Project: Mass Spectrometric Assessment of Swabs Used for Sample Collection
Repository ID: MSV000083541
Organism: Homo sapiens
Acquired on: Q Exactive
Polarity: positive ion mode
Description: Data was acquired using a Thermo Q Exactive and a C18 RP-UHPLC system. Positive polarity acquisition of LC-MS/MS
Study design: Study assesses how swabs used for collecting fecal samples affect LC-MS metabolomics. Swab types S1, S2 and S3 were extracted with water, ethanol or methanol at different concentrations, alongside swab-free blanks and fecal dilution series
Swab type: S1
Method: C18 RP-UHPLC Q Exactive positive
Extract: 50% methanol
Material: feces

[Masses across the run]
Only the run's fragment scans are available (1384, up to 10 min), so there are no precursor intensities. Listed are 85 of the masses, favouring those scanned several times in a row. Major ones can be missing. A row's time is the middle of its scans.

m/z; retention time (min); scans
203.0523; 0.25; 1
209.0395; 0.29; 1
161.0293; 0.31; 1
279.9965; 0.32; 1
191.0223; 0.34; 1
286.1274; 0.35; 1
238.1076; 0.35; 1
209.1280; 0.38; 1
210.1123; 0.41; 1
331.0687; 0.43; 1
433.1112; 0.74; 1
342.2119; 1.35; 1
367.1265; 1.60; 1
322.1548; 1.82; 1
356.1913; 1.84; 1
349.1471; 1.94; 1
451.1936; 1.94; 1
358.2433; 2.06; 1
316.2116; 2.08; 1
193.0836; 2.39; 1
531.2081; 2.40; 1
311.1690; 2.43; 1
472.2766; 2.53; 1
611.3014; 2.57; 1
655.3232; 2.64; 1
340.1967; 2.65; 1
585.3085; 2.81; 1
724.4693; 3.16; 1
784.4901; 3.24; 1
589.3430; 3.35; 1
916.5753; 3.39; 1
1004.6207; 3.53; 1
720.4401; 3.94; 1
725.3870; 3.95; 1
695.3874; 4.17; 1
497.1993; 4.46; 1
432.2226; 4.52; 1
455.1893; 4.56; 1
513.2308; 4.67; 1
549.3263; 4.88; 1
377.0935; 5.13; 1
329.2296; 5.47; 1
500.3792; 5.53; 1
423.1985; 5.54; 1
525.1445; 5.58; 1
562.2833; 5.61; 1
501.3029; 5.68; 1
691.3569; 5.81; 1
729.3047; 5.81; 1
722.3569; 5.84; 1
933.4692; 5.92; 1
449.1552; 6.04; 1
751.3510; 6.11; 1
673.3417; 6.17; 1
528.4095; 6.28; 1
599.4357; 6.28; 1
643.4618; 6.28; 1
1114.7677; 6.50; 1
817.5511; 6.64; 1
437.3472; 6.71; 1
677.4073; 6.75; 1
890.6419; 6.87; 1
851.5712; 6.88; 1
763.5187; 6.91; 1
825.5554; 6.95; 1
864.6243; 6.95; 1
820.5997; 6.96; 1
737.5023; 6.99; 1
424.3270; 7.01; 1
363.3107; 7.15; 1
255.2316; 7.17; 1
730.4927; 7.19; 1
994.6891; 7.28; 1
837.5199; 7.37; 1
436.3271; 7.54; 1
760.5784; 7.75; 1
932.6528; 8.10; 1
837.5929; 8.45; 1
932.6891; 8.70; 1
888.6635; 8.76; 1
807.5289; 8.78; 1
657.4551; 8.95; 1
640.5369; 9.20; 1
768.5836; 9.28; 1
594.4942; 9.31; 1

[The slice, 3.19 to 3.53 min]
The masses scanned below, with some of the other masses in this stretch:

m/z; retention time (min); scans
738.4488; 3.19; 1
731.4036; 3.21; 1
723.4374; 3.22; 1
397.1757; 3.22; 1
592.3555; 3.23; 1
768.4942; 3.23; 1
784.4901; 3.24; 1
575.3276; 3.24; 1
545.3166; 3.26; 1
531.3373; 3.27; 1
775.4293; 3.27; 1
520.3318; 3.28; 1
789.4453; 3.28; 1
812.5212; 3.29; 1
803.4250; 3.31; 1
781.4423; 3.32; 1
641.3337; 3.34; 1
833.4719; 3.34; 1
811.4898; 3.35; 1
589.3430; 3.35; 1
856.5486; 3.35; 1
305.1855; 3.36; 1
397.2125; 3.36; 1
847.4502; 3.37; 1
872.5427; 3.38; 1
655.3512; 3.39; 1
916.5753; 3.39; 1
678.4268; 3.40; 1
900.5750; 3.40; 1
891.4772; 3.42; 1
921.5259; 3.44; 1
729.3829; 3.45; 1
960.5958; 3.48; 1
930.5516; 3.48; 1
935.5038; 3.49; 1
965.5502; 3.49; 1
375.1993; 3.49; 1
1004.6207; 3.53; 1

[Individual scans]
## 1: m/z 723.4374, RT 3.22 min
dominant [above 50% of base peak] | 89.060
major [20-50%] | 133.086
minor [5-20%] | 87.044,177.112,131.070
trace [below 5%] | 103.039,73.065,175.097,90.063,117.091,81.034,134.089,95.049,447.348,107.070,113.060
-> [M+H]+ of C32H66O17: HO-PEG16-OH, OCCOCCOCCOCCOCCOCCOCCOCCOCCOCCOCCOCCOCCOCCOCCOCCO, or an isomer much like it. Likely class: Organooxygen compounds.
Peaks: 131.070 C6H11O3+ | 89.060 C4H9O2+ | 87.044 C4H7O2+
Structure candidates for C32H66O17 [M+H]+, most likely first: HO-PEG16-OH, OCCOCCOCCOCCOCCOCCOCCOCCOCCOCCOCCOCCOCCOCCOCCOCCO, p=0.47 | something else, p=0.53

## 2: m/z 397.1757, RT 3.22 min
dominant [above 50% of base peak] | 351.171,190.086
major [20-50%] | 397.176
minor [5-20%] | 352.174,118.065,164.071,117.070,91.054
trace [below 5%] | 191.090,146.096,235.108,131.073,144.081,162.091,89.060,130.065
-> Level 2: Benazeprilat | C22H24N2O5 | [M+H]+ | O=C(O)CN1C(=O)C(NC(CCc2ccccc2)C(=O)O)CCc2ccccc21. (Organic acids and derivatives / Carboxylic acids and derivatives).
Peaks: 397.176 C22H25N2O5+ precursor | 351.171 C21H23N2O3+ loss of CH2O2 | 235.108 C12H15N2O3+ (piece *NC1CCc2ccccc2N(CC(=O)O)C1=O) | 190.086 C11H12NO2+ | 164.071 C9H10NO2+ | 162.091 C10H12NO+ | 146.096 C10H12N+ | 144.081 C10H10N+ | 130.065 C9H8N+ | 118.065 C8H8N+ | 117.070 C9H9+ | 91.054 C7H7+ benzyl/tropylium

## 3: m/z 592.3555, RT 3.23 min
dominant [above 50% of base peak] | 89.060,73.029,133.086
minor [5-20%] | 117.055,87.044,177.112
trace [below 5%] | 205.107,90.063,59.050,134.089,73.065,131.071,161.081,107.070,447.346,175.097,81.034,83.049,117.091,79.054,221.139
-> Ion C25H54NO14+, likely [M+NH4]+ of C25H50O14; structure open. Likely class: Carboxylic acids and derivatives.
Peaks: 205.107 C9H17O5+ | 117.055 C5H9O3+ | 89.060 C4H9O2+ | 87.044 C4H7O2+ | 73.029 C3H5O2+
Structure candidates for C25H50O14 [M+NH4]+, most likely first: O=COCCOCCOCCOCCOCCOCCOCCOCCOCCOCCOCCOCCO (in silico), p=0.19 | COC(=O)COCCOCCOCCOCCOCCOCCOCCOCCOCCOCCOCCO, p=0.05 | O=C(O)CCOCCOCCOCCOCCOCCOCCOCCOCCOCCOCCOCCO, p=0.04 | something else, p=0.72

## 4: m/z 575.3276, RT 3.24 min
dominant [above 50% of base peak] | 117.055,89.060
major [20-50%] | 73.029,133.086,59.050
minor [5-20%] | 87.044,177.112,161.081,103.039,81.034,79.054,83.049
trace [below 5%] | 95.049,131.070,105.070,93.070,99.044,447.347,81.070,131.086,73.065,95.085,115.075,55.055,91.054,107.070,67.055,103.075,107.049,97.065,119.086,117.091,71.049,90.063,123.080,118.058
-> Comes out with scan 3, and the two masses fit one molecule, C25H50O14, as [M+NH4]+ there and [M+H]+ here. So this ion is probably C25H51O14+.
Peaks: 161.081 C7H13O4+ | 117.055 C5H9O3+ | 103.039 C4H7O3+ | 95.049 C6H7O+ | 89.060 C4H9O2+ | 87.044 C4H7O2+ | 83.049 C5H7O+ | 81.034 C5H5O+ | 79.054 C6H7+ | 73.029 C3H5O2+ | 59.050 C3H7O+
Structure candidates for C25H50O14 [M+H]+, most likely first: O=COCCOCCOCCOCCOCCOCCOCCOCCOCCOCCOCCOCCO (in silico), p=0.16 | O=C(O)CCOCCOCCOCCOCCOCCOCCOCCOCCOCCOCCOCCO, p=0.06 | COC(=O)COCCOCCOCCOCCOCCOCCOCCOCCOCCOCCOCCO, p=0.04 | something else, p=0.74

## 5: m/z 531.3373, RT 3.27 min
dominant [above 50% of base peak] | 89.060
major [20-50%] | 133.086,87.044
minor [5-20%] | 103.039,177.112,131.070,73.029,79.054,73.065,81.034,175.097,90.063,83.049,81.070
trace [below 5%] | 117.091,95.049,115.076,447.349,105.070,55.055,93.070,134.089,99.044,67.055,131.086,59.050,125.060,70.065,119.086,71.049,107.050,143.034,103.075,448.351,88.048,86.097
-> Ion C24H51O12+, likely [M+H]+ of C24H50O12; structure open. Likely class: Organooxygen compounds.
Peaks: 175.097 C8H15O4+ | 131.070 C6H11O3+ | 117.091 C6H13O2+ | 103.039 C4H7O3+ | 95.049 C6H7O+ | 89.060 C4H9O2+ | 87.044 C4H7O2+ | 83.049 C5H7O+ | 81.070 C6H9+ | 81.034 C5H5O+ | 79.054 C6H7+ | 73.065 C4H9O+ | 73.029 C3H5O2+

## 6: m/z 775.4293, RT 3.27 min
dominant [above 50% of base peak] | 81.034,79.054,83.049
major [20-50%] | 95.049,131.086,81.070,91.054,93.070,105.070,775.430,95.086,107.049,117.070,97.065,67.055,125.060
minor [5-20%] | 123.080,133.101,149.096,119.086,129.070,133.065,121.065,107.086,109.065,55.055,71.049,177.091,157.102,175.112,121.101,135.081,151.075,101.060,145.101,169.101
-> Fragments with one fitting formula: 169.101 C13H13+, 157.102 C12H13+, 149.096 C10H13O+, 145.101 C11H13+, 135.081 C9H11O+, 131.086 C10H11+, 129.070 C10H9+, 125.060 C7H9O2+, 123.080 C8H11O+, 121.101 C9H13+, 121.065 C8H9O+, 119.086 C9H11+, 117.070 C9H9+, 109.065 C7H9O+, 107.086 C8H11+, 107.049 C7H7O+, 105.070 C8H9+, 101.060 C5H9O2+, 97.065 C6H9O+, 95.086 C7H11+, 95.049 C6H7O+, 93.070 C7H9+, 91.054 C7H7+, 83.049 C5H7O+, 81.070 C6H9+, 81.034 C5H5O+, 79.054 C6H7+, 71.049 C4H7O+, 67.055 C5H7+, 55.055 C4H7+. Possible markers: 91.054 (benzyl or tropylium). Formula: undetermined. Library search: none. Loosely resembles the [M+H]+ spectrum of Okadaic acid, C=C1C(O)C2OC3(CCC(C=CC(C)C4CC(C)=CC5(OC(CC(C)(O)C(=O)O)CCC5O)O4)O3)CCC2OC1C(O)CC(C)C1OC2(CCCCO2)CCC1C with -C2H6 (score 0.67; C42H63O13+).

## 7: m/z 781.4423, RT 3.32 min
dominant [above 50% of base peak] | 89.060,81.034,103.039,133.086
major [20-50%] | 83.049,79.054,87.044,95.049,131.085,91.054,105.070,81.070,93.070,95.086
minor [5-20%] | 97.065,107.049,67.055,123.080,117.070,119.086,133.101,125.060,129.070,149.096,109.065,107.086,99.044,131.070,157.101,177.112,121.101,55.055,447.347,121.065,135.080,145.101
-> Fragments with one fitting formula: 157.101 C12H13+, 145.101 C11H13+, 135.080 C9H11O+, 131.085 C10H11+, 131.070 C6H11O3+, 129.070 C10H9+, 125.060 C7H9O2+, 123.080 C8H11O+, 121.101 C9H13+, 121.065 C8H9O+, 119.086 C9H11+, 117.070 C9H9+, 109.065 C7H9O+, 107.086 C8H11+, 107.049 C7H7O+, 105.070 C8H9+, 103.039 C4H7O3+, 99.044 C5H7O2+, 97.065 C6H9O+, 95.086 C7H11+, 95.049 C6H7O+, 93.070 C7H9+, 91.054 C7H7+, 89.060 C4H9O2+, 87.044 C4H7O2+, 83.049 C5H7O+, 81.070 C6H9+, 81.034 C5H5O+, 79.054 C6H7+, 67.055 C5H7+, 55.055 C4H7+. Possible markers: 91.054 (benzyl or tropylium), 89.060 (polyethylene glycol unit). Formula: undetermined. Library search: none.

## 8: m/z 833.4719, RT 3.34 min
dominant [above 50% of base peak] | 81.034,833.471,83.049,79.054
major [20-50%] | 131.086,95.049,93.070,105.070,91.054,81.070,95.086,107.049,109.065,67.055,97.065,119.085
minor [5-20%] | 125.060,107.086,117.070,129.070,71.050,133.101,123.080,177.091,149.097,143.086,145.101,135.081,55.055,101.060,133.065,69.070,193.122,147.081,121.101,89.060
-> Tentatively OCCOCCOCCOCCOCCOCCOCCOCCOCCOCCOCCOCCOCCOCCOCCOCCOCCOCCO (C36H74O19, [M+Na]+). Likely class: Organooxygen compounds. Another ion of the same compound would help confirm this.
Peaks: 833.471 C36H74NaO19+ precursor | 193.122 C12H17O2+ | 177.091 C11H13O2+ | 149.097 C10H13O+ | 147.081 C10H11O+ | 145.101 C11H13+ | 143.086 C11H11+ | 135.081 C9H11O+ | 133.065 C9H9O+ | 131.086 C10H11+ | 129.070 C10H9+ | 125.060 C7H9O2+ | 123.080 C8H11O+ | 121.101 C9H13+ | 119.085 C9H11+ | 117.070 C9H9+ | 109.065 C7H9O+ | 107.086 C8H11+ | 107.049 C7H7O+ | 105.070 C8H9+ | 101.060 C5H9O2+ | 97.065 C6H9O+ | 95.086 C7H11+ | 95.049 C6H7O+ | 93.070 C7H9+ | 91.054 C7H7+ | 89.060 C4H9O2+ | 83.049 C5H7O+ | 81.070 C6H9+ | 81.034 C5H5O+ | 79.054 C6H7+ | 71.050 C4H7O+ | 69.070 C5H9+ | 67.055 C5H7+ | 55.055 C4H7+

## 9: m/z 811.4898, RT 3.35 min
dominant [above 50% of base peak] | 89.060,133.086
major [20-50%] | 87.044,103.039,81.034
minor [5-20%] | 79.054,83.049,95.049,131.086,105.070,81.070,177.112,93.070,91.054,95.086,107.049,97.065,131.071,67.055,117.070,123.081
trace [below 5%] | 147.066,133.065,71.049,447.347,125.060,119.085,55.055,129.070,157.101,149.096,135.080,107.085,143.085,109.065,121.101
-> Appears at about the same time as scan 8, and together they fit one molecule, C36H74O19, as [M+Na]+ there and [M+H]+ here. The ion is then C36H75O19+.
Peaks: 157.101 C12H13+ | 147.066 C6H11O4+ | 133.065 C9H9O+ | 131.086 C10H11+ | 131.071 C6H11O3+ | 129.070 C10H9+ | 125.060 C7H9O2+ | 123.081 C8H11O+ | 119.085 C9H11+ | 117.070 C9H9+ | 107.049 C7H7O+ | 105.070 C8H9+ | 103.039 C4H7O3+ | 97.065 C6H9O+ | 95.086 C7H11+ | 95.049 C6H7O+ | 93.070 C7H9+ | 91.054 C7H7+ | 89.060 C4H9O2+ | 87.044 C4H7O2+ | 83.049 C5H7O+ | 81.070 C6H9+ | 81.034 C5H5O+ | 79.054 C6H7+ | 71.049 C4H7O+ | 67.055 C5H7+ | 55.055 C4H7+

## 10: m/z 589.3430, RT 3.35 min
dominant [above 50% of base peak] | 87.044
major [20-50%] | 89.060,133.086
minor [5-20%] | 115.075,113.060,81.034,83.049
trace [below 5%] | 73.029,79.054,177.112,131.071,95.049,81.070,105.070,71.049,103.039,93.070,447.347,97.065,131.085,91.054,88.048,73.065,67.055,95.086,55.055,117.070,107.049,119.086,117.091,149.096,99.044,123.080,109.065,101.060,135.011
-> Ion formula C26H53O14+; adduct and structure open.
Peaks: 115.075 C6H11O2+ | 113.060 C6H9O2+ | 89.060 C4H9O2+ | 87.044 C4H7O2+ | 83.049 C5H7O+ | 81.034 C5H5O+ | 79.054 C6H7+ | 73.029 C3H5O2+

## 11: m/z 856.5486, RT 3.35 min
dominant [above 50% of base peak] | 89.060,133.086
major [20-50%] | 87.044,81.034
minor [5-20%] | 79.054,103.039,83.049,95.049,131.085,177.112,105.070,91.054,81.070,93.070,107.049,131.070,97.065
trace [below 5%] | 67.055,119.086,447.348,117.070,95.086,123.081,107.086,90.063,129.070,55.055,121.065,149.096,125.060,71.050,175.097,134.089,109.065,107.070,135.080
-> Fragments with one fitting formula: 131.085 C10H11+, 131.070 C6H11O3+, 107.049 C7H7O+, 105.070 C8H9+, 103.039 C4H7O3+, 97.065 C6H9O+, 95.049 C6H7O+, 93.070 C7H9+, 91.054 C7H7+, 89.060 C4H9O2+, 87.044 C4H7O2+, 83.049 C5H7O+, 81.070 C6H9+, 81.034 C5H5O+, 79.054 C6H7+. Possible markers: 89.060 (polyethylene glycol unit). Formula: undetermined. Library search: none.

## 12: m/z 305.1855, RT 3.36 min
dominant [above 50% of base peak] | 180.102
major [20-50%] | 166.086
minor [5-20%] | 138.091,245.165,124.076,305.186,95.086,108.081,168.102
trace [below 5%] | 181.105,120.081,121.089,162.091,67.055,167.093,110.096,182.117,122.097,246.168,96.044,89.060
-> Ion formula C17H25N2O3+; adduct and structure open.
Peaks: 305.186 C17H25N2O3+ precursor | 245.165 C15H21N2O+ loss of C2H4O2 | 180.102 C10H14NO2+ | 168.102 C9H14NO2+ | 166.086 C9H12NO2+ | 138.091 C8H12NO+ | 124.076 C7H10NO+ | 108.081 C7H10N+ | 95.086 C7H11+

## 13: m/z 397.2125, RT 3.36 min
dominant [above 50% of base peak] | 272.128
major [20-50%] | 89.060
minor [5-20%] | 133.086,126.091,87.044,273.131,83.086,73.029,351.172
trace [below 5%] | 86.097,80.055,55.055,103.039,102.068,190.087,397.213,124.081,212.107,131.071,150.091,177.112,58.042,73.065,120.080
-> Ion formula probably C23H29N2O4+.
Peaks: 397.213 C23H29N2O4+ precursor | 351.172 C21H23N2O3+ loss of C2H6O | 272.128 C16H18NO3+ | 126.091 C7H12NO+ | 87.044 C4H7O2+ | 86.097 C5H12N+ | 83.086 C6H11+ | 73.029 C3H5O2+

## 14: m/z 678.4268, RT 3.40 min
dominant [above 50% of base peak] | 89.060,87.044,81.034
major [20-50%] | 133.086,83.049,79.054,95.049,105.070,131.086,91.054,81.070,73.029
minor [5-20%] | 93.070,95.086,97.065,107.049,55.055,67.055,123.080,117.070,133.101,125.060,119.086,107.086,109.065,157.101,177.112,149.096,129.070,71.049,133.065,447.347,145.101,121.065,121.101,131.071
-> Ion formula probably C30H64NO15+. Another ion of the same compound would help confirm this.
Peaks: 157.101 C12H13+ | 149.096 C10H13O+ | 145.101 C11H13+ | 133.065 C9H9O+ | 131.086 C10H11+ | 131.071 C6H11O3+ | 129.070 C10H9+ | 125.060 C7H9O2+ | 123.080 C8H11O+ | 121.101 C9H13+ | 121.065 C8H9O+ | 119.086 C9H11+ | 117.070 C9H9+ | 109.065 C7H9O+ | 107.086 C8H11+ | 107.049 C7H7O+ | 105.070 C8H9+ | 97.065 C6H9O+ | 95.086 C7H11+ | 95.049 C6H7O+ | 93.070 C7H9+ | 91.054 C7H7+ | 89.060 C4H9O2+ | 87.044 C4H7O2+ | 83.049 C5H7O+ | 81.070 C6H9+ | 81.034 C5H5O+ | 79.054 C6H7+ | 73.029 C3H5O2+ | 71.049 C4H7O+ | 67.055 C5H7+ | 55.055 C4H7+

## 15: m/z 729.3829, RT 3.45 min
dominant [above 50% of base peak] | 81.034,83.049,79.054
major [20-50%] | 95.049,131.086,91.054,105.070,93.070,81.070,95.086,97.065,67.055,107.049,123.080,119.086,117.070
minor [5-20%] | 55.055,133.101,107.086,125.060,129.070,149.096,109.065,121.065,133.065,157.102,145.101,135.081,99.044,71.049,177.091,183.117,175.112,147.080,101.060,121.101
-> Formula candidates: C40H57O12+, score 0.66; C33H62O15P+, score 0.14. The first would be C40H56O12 as [M+H]+. Under C40H57O12+: peaks explained: 183.117 C14H15+, 177.091 C11H13O2+, 175.112 C12H15O+, 157.102 C12H13+, 149.096 C10H13O+, 147.080 C10H11O+, 145.101 C11H13+, 135.081 C9H11O+, 133.065 C9H9O+, 131.086 C10H11+, 129.070 C10H9+, 125.060 C7H9O2+, 123.080 C8H11O+, 121.101 C9H13+, 121.065 C8H9O+, 119.086 C9H11+, 117.070 C9H9+, 109.065 C7H9O+, 107.086 C8H11+, 107.049 C7H7O+, 105.070 C8H9+, 101.060 C5H9O2+, 99.044 C5H7O2+, 97.065 C6H9O+, 95.086 C7H11+, 95.049 C6H7O+, 93.070 C7H9+, 91.054 C7H7+, 83.049 C5H7O+, 81.070 C6H9+, 81.034 C5H5O+, 79.054 C6H7+, 71.049 C4H7O+, 67.055 C5H7+, 55.055 C4H7+. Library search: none.

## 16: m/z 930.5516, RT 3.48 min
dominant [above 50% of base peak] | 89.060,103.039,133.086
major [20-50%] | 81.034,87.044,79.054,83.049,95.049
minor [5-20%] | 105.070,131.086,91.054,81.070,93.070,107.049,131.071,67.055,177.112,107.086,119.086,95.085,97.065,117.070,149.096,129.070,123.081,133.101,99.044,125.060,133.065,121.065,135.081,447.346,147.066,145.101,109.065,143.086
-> Fragments with one fitting formula: 149.096 C10H13O+, 147.066 C6H11O4+, 145.101 C11H13+, 143.086 C11H11+, 135.081 C9H11O+, 131.086 C10H11+, 131.071 C6H11O3+, 129.070 C10H9+, 125.060 C7H9O2+, 123.081 C8H11O+, 121.065 C8H9O+, 119.086 C9H11+, 117.070 C9H9+, 109.065 C7H9O+, 107.086 C8H11+, 107.049 C7H7O+, 105.070 C8H9+, 103.039 C4H7O3+, 99.044 C5H7O2+, 97.065 C6H9O+, 95.085 C7H11+, 95.049 C6H7O+, 93.070 C7H9+, 91.054 C7H7+, 89.060 C4H9O2+, 87.044 C4H7O2+, 83.049 C5H7O+, 81.070 C6H9+, 81.034 C5H5O+, 79.054 C6H7+, 67.055 C5H7+. Possible markers: 91.054 (benzyl or tropylium), 89.060 (polyethylene glycol unit). Formula: undetermined. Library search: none.

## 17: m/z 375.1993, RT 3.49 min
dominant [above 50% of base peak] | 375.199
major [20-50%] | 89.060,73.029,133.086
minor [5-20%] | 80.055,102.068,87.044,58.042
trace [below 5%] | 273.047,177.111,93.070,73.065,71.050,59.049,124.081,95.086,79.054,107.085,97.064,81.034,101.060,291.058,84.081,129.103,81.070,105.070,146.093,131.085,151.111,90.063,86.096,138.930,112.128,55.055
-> Fragments with one fitting formula: 107.085 C8H11+, 95.086 C7H11+, 93.070 C7H9+, 89.060 C4H9O2+, 87.044 C4H7O2+, 79.054 C6H7+, 73.065 C4H9O+, 73.029 C3H5O2+, 71.050 C4H7O+, 59.049 C3H7O+. Possible markers: 89.060 (polyethylene glycol unit). Formula: undetermined. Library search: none.

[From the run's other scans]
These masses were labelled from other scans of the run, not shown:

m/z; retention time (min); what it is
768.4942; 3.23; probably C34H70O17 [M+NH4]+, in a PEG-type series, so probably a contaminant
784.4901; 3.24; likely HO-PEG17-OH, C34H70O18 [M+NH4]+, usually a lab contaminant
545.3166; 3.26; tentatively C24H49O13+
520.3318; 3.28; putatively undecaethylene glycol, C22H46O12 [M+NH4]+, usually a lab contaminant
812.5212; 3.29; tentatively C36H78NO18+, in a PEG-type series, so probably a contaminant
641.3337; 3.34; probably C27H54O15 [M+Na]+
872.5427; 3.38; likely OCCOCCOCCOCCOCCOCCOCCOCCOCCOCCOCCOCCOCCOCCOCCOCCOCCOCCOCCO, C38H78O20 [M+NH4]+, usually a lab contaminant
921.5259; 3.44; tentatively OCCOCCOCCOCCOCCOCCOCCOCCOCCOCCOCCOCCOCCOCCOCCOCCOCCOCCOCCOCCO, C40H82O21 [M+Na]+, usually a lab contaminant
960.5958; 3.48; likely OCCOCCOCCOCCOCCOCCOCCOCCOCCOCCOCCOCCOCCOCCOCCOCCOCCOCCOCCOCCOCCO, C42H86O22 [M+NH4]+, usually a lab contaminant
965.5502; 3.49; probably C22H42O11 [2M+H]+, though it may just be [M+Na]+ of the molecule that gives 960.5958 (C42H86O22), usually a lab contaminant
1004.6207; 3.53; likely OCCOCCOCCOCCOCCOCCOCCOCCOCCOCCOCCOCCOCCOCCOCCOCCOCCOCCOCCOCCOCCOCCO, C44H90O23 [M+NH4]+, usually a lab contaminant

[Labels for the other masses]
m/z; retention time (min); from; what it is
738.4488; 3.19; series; likely an ethoxylated polymer, one of a series 44.026 Da apart in neutral mass
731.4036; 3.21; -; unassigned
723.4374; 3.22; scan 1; HO-PEG16-OH or an isomer, C32H66O17 [M+H]+, usually a lab contaminant
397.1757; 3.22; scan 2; putatively Benazeprilat, C22H24N2O5 [M+H]+
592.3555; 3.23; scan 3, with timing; probably [M+NH4]+ of the molecule that gives 575.3276 (C25H50O14)
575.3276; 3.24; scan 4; probably C25H50O14 [M+H]+
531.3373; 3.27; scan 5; probably C24H50O12 [M+H]+
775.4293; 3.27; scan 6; unassigned
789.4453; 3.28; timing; probably [M+Na]+ of the molecule that gives 784.4901 (likely HO-PEG17-OH), usually a lab contaminant
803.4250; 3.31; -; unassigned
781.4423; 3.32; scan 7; unassigned
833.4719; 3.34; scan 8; tentatively OCCOCCOCCOCCOCCOCCOCCOCCOCCOCCOCCOCCOCCOCCOCCOCCOCCOCCO, C36H74O19 [M+Na]+, usually a lab contaminant
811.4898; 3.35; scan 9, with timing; probably [M+H]+ of the molecule that gives 833.4719 (C36H74O19), usually a lab contaminant
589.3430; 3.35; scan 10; C26H53O14+
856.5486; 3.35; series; likely an ethoxylated polymer, one of a series 44.026 Da apart in neutral mass
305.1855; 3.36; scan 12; C17H25N2O3+
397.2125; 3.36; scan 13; tentatively C23H29N2O4+
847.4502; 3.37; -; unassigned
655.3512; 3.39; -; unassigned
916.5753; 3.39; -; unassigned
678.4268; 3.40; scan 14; tentatively C30H64NO15+
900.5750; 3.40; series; likely an ethoxylated polymer, one of a series 44.026 Da apart in neutral mass
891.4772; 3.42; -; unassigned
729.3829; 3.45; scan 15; unassigned
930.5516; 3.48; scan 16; unassigned
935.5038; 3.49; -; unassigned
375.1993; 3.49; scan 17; unassigned

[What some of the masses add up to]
- At 3.24 min, 2 masses probably come from one molecule, likely HO-PEG17-OH (C34H70O18), usually a lab contaminant: 784.4901 [M+NH4]+ and 789.4453 [M+Na]+.
- At 3.24 min, 2 masses probably come from one molecule, C25H50O14: 575.3276 [M+H]+ and 592.3555 [M+NH4]+.
- At 3.34 min, 2 masses probably come from one molecule, tentatively OCCOCCOCCOCCOCCOCCOCCOCCOCCOCCOCCOCCOCCOCCOCCOCCOCCOCCO (C36H74O19), usually a lab contaminant: 833.4719 [M+Na]+ and 811.4898 [M+H]+.